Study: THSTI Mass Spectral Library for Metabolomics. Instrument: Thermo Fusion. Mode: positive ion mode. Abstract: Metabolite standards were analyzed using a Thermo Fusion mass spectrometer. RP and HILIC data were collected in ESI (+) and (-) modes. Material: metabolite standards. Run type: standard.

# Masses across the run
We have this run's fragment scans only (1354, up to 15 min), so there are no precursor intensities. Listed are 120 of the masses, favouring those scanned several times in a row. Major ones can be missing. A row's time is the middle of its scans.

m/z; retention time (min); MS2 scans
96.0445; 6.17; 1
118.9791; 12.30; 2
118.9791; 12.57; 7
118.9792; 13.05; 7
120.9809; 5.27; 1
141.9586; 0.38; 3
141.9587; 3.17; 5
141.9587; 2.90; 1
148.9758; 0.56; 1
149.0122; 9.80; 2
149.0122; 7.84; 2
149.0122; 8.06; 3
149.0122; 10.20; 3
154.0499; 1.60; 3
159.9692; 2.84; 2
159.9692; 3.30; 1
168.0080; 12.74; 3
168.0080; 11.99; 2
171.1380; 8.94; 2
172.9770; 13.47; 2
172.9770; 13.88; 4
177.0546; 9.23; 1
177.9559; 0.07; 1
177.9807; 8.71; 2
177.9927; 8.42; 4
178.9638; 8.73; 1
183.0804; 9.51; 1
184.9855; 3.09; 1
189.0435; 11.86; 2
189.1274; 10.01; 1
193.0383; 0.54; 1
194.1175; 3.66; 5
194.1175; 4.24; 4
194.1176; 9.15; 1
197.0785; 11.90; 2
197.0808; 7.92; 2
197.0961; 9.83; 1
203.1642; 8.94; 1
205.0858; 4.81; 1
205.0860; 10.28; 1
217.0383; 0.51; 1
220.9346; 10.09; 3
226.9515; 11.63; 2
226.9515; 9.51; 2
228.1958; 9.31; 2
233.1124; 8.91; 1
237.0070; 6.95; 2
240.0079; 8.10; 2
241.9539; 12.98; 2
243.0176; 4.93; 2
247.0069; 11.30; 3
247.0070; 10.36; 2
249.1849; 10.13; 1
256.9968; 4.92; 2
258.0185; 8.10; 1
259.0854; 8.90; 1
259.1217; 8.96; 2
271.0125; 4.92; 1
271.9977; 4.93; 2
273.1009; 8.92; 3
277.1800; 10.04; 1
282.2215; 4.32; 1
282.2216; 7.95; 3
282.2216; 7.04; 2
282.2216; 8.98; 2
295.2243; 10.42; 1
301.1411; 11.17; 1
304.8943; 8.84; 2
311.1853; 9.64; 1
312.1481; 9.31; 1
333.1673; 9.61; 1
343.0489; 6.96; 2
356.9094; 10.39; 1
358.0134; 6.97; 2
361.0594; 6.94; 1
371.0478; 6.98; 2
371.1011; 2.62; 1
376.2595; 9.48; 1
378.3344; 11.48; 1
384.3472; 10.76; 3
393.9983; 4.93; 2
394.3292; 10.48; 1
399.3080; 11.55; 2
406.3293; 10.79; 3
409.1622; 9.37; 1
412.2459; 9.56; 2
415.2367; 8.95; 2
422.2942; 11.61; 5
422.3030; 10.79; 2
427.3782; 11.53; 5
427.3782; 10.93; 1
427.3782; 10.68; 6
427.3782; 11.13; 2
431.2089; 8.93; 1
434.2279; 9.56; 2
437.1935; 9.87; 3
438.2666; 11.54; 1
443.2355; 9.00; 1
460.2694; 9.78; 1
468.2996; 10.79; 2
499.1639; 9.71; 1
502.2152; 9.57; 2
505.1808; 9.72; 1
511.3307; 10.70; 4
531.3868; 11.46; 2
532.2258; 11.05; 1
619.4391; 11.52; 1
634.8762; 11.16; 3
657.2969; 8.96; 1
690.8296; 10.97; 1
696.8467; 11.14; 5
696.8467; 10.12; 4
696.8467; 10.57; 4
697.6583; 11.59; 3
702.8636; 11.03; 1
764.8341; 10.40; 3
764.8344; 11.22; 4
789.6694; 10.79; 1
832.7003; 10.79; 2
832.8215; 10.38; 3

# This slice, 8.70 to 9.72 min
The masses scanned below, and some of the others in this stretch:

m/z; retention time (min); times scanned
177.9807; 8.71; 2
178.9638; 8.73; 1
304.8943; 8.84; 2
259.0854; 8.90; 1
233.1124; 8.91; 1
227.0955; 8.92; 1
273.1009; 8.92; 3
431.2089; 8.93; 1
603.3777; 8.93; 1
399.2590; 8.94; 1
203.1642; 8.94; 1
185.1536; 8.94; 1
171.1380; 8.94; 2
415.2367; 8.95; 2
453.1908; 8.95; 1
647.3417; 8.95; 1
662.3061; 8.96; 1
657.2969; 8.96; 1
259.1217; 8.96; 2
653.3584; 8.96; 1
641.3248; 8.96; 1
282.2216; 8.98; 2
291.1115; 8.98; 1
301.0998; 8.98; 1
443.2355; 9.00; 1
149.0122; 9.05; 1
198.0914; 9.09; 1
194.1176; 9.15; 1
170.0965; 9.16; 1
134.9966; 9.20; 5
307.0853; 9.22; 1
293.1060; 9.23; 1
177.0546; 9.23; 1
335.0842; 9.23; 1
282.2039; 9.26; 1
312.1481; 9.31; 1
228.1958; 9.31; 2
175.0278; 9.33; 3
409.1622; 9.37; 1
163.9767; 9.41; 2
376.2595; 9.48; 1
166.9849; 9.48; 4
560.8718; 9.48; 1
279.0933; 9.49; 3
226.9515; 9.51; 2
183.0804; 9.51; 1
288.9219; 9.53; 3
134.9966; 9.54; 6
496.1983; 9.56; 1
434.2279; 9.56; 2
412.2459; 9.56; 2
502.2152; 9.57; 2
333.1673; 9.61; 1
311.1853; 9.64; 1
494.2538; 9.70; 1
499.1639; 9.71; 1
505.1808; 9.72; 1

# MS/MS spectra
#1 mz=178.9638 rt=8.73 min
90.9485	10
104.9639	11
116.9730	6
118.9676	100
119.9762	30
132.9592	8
Reads as inorganic or metal-containing ion.

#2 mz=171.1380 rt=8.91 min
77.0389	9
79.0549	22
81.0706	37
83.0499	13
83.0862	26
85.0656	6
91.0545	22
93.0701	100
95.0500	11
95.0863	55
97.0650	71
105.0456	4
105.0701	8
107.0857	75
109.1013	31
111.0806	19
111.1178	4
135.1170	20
Ion formula C10H19O2+; adduct and structure open.
Peak formulas, by exact mass: 135.1170 = C10H15+ loss of 2 H2O; 111.1178 = C8H15+ loss of C2H4O2; 111.0806 = C7H11O+ loss of C3H8O; 109.1013 = C8H13+ loss of C2H6O2; 107.0857 = C8H11+; 105.0701 = C8H9+; 97.0650 = C6H9O+ loss of C4H10O; 95.0863 = C7H11+ loss of C3H8O2; 93.0701 = C7H9+; 91.0545 = C7H7+; 85.0656 = C5H9O+ loss of C5H10O; 83.0862 = C6H11+ loss of C4H8O2; 83.0499 = C5H7O+ loss of C5H12O; 81.0706 = C6H9+ loss of C4H10O2; 79.0549 = C6H7+; 77.0389 = C6H5+

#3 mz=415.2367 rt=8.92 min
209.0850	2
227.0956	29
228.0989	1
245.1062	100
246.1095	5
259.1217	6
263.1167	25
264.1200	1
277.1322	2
Formula candidates: C18H41O6P2+, score 0.13.

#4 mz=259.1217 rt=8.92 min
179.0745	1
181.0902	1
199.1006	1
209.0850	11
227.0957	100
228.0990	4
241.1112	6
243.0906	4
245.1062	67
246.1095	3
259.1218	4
Reads as metal adduct ion.

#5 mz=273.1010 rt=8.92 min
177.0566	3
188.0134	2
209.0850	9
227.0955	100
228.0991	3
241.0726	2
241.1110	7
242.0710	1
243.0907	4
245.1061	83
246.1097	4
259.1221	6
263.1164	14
Probably not a sample metabolite as such: calcium adduct ion, CaC11H21O5+. A better scan would help confirm this.

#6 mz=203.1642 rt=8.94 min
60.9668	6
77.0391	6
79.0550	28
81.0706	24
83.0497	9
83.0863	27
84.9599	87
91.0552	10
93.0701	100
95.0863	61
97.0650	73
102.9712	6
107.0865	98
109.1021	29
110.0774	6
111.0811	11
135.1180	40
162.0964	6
Ion formula C11H23O3+; adduct and structure open.
Peak formulas, by exact mass: 111.0811 = C7H11O+; 109.1021 = C8H13+; 107.0865 = C8H11+; 97.0650 = C6H9O+; 95.0863 = C7H11+; 93.0701 = C7H9+; 91.0552 = C7H7+; 83.0863 = C6H11+ loss of C5H12O3; 83.0497 = C5H7O+; 81.0706 = C6H9+; 79.0550 = C6H7+; 77.0391 = C6H5+
Possible structures for C11H22O3 [M+H]+ (probability): methyl 10-hydroxydecanoate, COC(=O)CCCCCCCCCO, p=0.13; 4-hydroxy-undecanoic acid, CCCCCCCC(O)CCC(=O)O, p=0.04; none of these, p=0.83

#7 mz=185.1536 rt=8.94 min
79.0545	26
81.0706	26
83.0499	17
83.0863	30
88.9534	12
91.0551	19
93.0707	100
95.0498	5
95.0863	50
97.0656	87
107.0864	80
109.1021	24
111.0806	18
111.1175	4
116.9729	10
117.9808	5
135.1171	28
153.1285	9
C11H21O2+; most likely C11H20O2 as [M+H]+. No structure assigned.
Peak formulas, by exact mass: 135.1171 = C10H15+; 111.1175 = C8H15+ loss of C3H6O2; 111.0806 = C7H11O+ loss of C4H10O; 109.1021 = C8H13+ loss of C3H8O2; 107.0864 = C8H11+; 97.0656 = C6H9O+ loss of C5H12O; 95.0863 = C7H11+ loss of C4H10O2; 95.0498 = C6H7O+; 93.0707 = C7H9+; 91.0551 = C7H7+; 83.0863 = C6H11+ loss of C5H10O2; 83.0499 = C5H7O+ loss of C6H14O; 81.0706 = C6H9+ loss of C5H12O2; 79.0545 = C6H7+

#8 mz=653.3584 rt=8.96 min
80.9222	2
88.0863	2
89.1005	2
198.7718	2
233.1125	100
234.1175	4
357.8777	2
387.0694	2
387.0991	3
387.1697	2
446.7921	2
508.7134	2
Formula candidates: C40H49N2O6+, score 0.18.

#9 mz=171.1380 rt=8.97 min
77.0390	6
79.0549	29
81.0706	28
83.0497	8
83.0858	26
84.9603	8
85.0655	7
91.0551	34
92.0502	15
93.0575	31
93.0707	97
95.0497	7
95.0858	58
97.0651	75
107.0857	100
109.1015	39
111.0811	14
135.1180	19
Ion formula C10H19O2+; adduct and structure open.
Peak formulas, by exact mass: 111.0811 = C7H11O+ loss of C3H8O; 109.1015 = C8H13+ loss of C2H6O2; 107.0857 = C8H11+; 97.0651 = C6H9O+ loss of C4H10O; 95.0858 = C7H11+ loss of C3H8O2; 93.0707 = C7H9+; 91.0551 = C7H7+; 85.0655 = C5H9O+ loss of C5H10O; 83.0858 = C6H11+ loss of C4H8O2; 83.0497 = C5H7O+ loss of C5H12O; 81.0706 = C6H9+ loss of C4H10O2; 79.0549 = C6H7+; 77.0390 = C6H5+

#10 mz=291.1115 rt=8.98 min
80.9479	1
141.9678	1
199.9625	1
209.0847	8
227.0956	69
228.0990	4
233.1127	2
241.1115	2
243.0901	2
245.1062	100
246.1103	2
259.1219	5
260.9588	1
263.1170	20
Losses from the precursor: CO to 263.1170, CH2O2 to 245.1062, CH2O2 + H2O to 227.0956.

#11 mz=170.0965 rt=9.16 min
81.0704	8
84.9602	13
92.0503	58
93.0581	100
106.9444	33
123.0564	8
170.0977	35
Ion formula C12H12N+; adduct and structure open. Class: Benzene and substituted derivatives.
Peak formulas, by exact mass: 170.0977 = precursor; 93.0581 = C6H7N+•; 92.0503 = C6H6N+ loss of C6H6; 81.0704 = C6H9+ loss of C6H3N

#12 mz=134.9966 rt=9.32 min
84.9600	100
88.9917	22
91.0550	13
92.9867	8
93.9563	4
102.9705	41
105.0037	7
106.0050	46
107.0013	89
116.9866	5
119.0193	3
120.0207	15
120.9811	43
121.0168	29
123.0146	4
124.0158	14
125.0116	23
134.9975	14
Probably not a sample metabolite as such: calcium adduct ion, CaC2H7O4+.

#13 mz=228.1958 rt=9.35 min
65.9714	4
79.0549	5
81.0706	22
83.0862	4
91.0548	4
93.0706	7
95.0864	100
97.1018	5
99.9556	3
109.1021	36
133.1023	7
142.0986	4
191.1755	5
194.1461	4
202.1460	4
Ion formula C13H26NO2+; adduct and structure open.
Peak formulas, by exact mass: 109.1021 = C8H13+ loss of C5H13NO2; 97.1018 = C7H13+ loss of C6H13NO2; 95.0864 = C7H11+ loss of C6H15NO2; 93.0706 = C7H9+; 91.0548 = C7H7+; 83.0862 = C6H11+ loss of C7H15NO2; 81.0706 = C6H9+ loss of C7H17NO2; 79.0549 = C6H7+

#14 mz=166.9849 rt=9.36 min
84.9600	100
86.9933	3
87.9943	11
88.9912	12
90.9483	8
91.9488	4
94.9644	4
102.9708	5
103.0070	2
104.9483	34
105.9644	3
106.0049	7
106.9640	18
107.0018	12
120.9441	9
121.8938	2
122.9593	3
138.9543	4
Reads as inorganic or metal-containing ion.

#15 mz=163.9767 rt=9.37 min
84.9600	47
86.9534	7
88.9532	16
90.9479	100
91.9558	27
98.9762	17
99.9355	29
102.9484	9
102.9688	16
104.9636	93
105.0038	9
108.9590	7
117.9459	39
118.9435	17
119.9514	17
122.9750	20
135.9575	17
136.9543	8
Reads as inorganic or metal-containing ion.

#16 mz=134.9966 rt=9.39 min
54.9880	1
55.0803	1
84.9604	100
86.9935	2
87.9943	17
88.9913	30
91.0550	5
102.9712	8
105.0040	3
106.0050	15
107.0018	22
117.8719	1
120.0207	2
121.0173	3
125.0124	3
Probably not a sample metabolite as such: calcium adduct ion, CaC2H7O4+.

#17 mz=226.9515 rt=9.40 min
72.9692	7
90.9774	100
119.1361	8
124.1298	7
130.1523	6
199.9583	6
Reads as salt cluster ion.

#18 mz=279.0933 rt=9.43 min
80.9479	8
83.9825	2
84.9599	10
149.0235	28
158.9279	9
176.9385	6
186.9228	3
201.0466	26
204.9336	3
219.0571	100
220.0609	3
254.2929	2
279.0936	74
Ion formula C18H16OP+; adduct and structure open. Much of the strong signal is not assigned to this ion.

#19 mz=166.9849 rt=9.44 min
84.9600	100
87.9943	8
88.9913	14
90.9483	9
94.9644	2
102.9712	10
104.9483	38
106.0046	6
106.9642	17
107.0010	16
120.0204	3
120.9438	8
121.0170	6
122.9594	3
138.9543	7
Reads as inorganic or metal-containing ion.

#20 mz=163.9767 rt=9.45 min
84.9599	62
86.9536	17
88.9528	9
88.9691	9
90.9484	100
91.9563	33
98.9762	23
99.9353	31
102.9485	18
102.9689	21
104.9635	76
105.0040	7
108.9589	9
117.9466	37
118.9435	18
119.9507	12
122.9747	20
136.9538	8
Reads as inorganic or metal-containing ion.

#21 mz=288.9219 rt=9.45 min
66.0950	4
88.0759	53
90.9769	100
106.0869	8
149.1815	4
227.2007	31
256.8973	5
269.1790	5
Reads as inorganic or metal-containing ion.

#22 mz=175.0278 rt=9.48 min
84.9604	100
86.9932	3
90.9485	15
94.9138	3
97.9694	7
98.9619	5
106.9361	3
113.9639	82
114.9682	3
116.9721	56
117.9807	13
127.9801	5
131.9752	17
Reads as inorganic or metal-containing ion.

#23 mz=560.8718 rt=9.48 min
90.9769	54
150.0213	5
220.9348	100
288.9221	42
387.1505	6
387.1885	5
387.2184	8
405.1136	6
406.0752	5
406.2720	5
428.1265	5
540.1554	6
Reads as inorganic or metal-containing ion.

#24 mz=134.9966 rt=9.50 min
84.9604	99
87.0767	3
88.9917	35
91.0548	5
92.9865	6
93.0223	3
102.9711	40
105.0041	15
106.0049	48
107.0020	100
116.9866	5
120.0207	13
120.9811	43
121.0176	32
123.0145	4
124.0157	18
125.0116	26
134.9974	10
Probably not a sample metabolite as such: calcium adduct ion, CaC2H7O4+.

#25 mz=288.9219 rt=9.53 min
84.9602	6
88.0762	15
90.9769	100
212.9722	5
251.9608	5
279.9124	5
Reads as inorganic or metal-containing ion.

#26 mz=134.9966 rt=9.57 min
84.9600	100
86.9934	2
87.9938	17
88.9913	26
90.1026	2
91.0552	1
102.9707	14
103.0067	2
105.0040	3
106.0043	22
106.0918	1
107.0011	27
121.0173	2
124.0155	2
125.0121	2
Probably not a sample metabolite as such: calcium adduct ion, CaC2H7O4+.

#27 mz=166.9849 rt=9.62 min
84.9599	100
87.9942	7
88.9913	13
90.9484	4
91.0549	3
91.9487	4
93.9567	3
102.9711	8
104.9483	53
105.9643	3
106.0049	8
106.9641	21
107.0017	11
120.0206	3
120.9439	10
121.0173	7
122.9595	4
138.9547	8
Reads as inorganic or metal-containing ion.

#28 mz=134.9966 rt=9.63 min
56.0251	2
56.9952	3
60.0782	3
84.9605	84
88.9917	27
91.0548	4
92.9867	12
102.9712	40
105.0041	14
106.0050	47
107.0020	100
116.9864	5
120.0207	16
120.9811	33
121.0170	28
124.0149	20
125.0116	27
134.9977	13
Probably not a sample metabolite as such: calcium adduct ion, CaC2H7O4+.

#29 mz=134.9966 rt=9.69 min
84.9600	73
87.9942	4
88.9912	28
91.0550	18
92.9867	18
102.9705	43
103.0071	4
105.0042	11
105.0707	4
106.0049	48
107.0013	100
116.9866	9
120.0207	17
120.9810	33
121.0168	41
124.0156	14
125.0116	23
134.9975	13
Probably not a sample metabolite as such: calcium adduct ion, CaC2H7O4+.

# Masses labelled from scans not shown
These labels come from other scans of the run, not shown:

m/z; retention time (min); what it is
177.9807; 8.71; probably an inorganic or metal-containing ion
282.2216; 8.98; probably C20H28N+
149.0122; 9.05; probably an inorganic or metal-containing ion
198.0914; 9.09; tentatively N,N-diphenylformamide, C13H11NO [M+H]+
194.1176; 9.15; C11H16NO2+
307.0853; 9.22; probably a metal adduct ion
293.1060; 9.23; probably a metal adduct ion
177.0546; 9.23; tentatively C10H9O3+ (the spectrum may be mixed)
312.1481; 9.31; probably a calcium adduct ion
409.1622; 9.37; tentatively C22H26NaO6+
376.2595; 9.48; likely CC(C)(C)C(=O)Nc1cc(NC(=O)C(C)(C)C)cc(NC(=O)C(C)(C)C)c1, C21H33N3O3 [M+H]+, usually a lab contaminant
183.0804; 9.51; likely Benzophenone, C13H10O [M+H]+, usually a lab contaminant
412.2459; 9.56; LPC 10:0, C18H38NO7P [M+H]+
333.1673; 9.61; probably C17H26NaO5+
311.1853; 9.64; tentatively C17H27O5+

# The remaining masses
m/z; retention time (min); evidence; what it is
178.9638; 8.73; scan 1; probably an inorganic or metal-containing ion
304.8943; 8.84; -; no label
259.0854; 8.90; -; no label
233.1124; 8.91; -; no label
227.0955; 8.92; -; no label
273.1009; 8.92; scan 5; probably a calcium adduct ion
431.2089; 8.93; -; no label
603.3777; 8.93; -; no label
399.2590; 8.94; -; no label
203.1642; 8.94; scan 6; C11H23O3+
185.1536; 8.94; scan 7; probably C11H20O2 [M+H]+
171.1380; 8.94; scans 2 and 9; C10H19O2+
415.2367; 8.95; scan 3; no label
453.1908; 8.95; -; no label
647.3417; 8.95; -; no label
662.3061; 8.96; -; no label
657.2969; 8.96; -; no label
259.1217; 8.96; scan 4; probably a metal adduct ion
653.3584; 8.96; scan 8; no label
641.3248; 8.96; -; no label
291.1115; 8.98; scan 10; no label
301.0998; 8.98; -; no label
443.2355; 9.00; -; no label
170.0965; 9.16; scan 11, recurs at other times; C12H12N+ (perhaps background, or a peak's tail)
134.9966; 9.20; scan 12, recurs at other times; probably a calcium adduct ion (perhaps background, or a peak's tail)
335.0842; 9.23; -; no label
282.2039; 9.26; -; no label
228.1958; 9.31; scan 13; C13H26NO2+
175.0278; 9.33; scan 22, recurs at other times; probably an inorganic or metal-containing ion (perhaps background, or a peak's tail)
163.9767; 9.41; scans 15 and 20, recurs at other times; probably an inorganic or metal-containing ion (perhaps background, or a peak's tail)
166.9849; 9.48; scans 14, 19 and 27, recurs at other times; probably an inorganic or metal-containing ion (perhaps background, or a peak's tail)
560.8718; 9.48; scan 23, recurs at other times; probably an inorganic or metal-containing ion (perhaps background, or a peak's tail)
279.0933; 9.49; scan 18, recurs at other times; probably C18H16OP+ (the spectrum may be mixed) (perhaps background, or a peak's tail)
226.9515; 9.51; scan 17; probably a salt cluster ion
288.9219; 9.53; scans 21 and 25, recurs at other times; probably an inorganic or metal-containing ion (perhaps background, or a peak's tail)
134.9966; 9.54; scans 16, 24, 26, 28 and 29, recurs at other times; probably a calcium adduct ion (perhaps background, or a peak's tail)
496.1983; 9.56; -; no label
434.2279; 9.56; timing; probably [M+Na]+ of the molecule that gives 412.2459 (LPC 10:0)
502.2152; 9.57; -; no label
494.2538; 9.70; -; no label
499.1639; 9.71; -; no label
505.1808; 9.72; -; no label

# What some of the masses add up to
- At 9.56 min, 2 masses probably come from one molecule, LPC 10:0 (C18H38NO7P): 412.2459 [M+H]+ and 434.2279 [M+Na]+.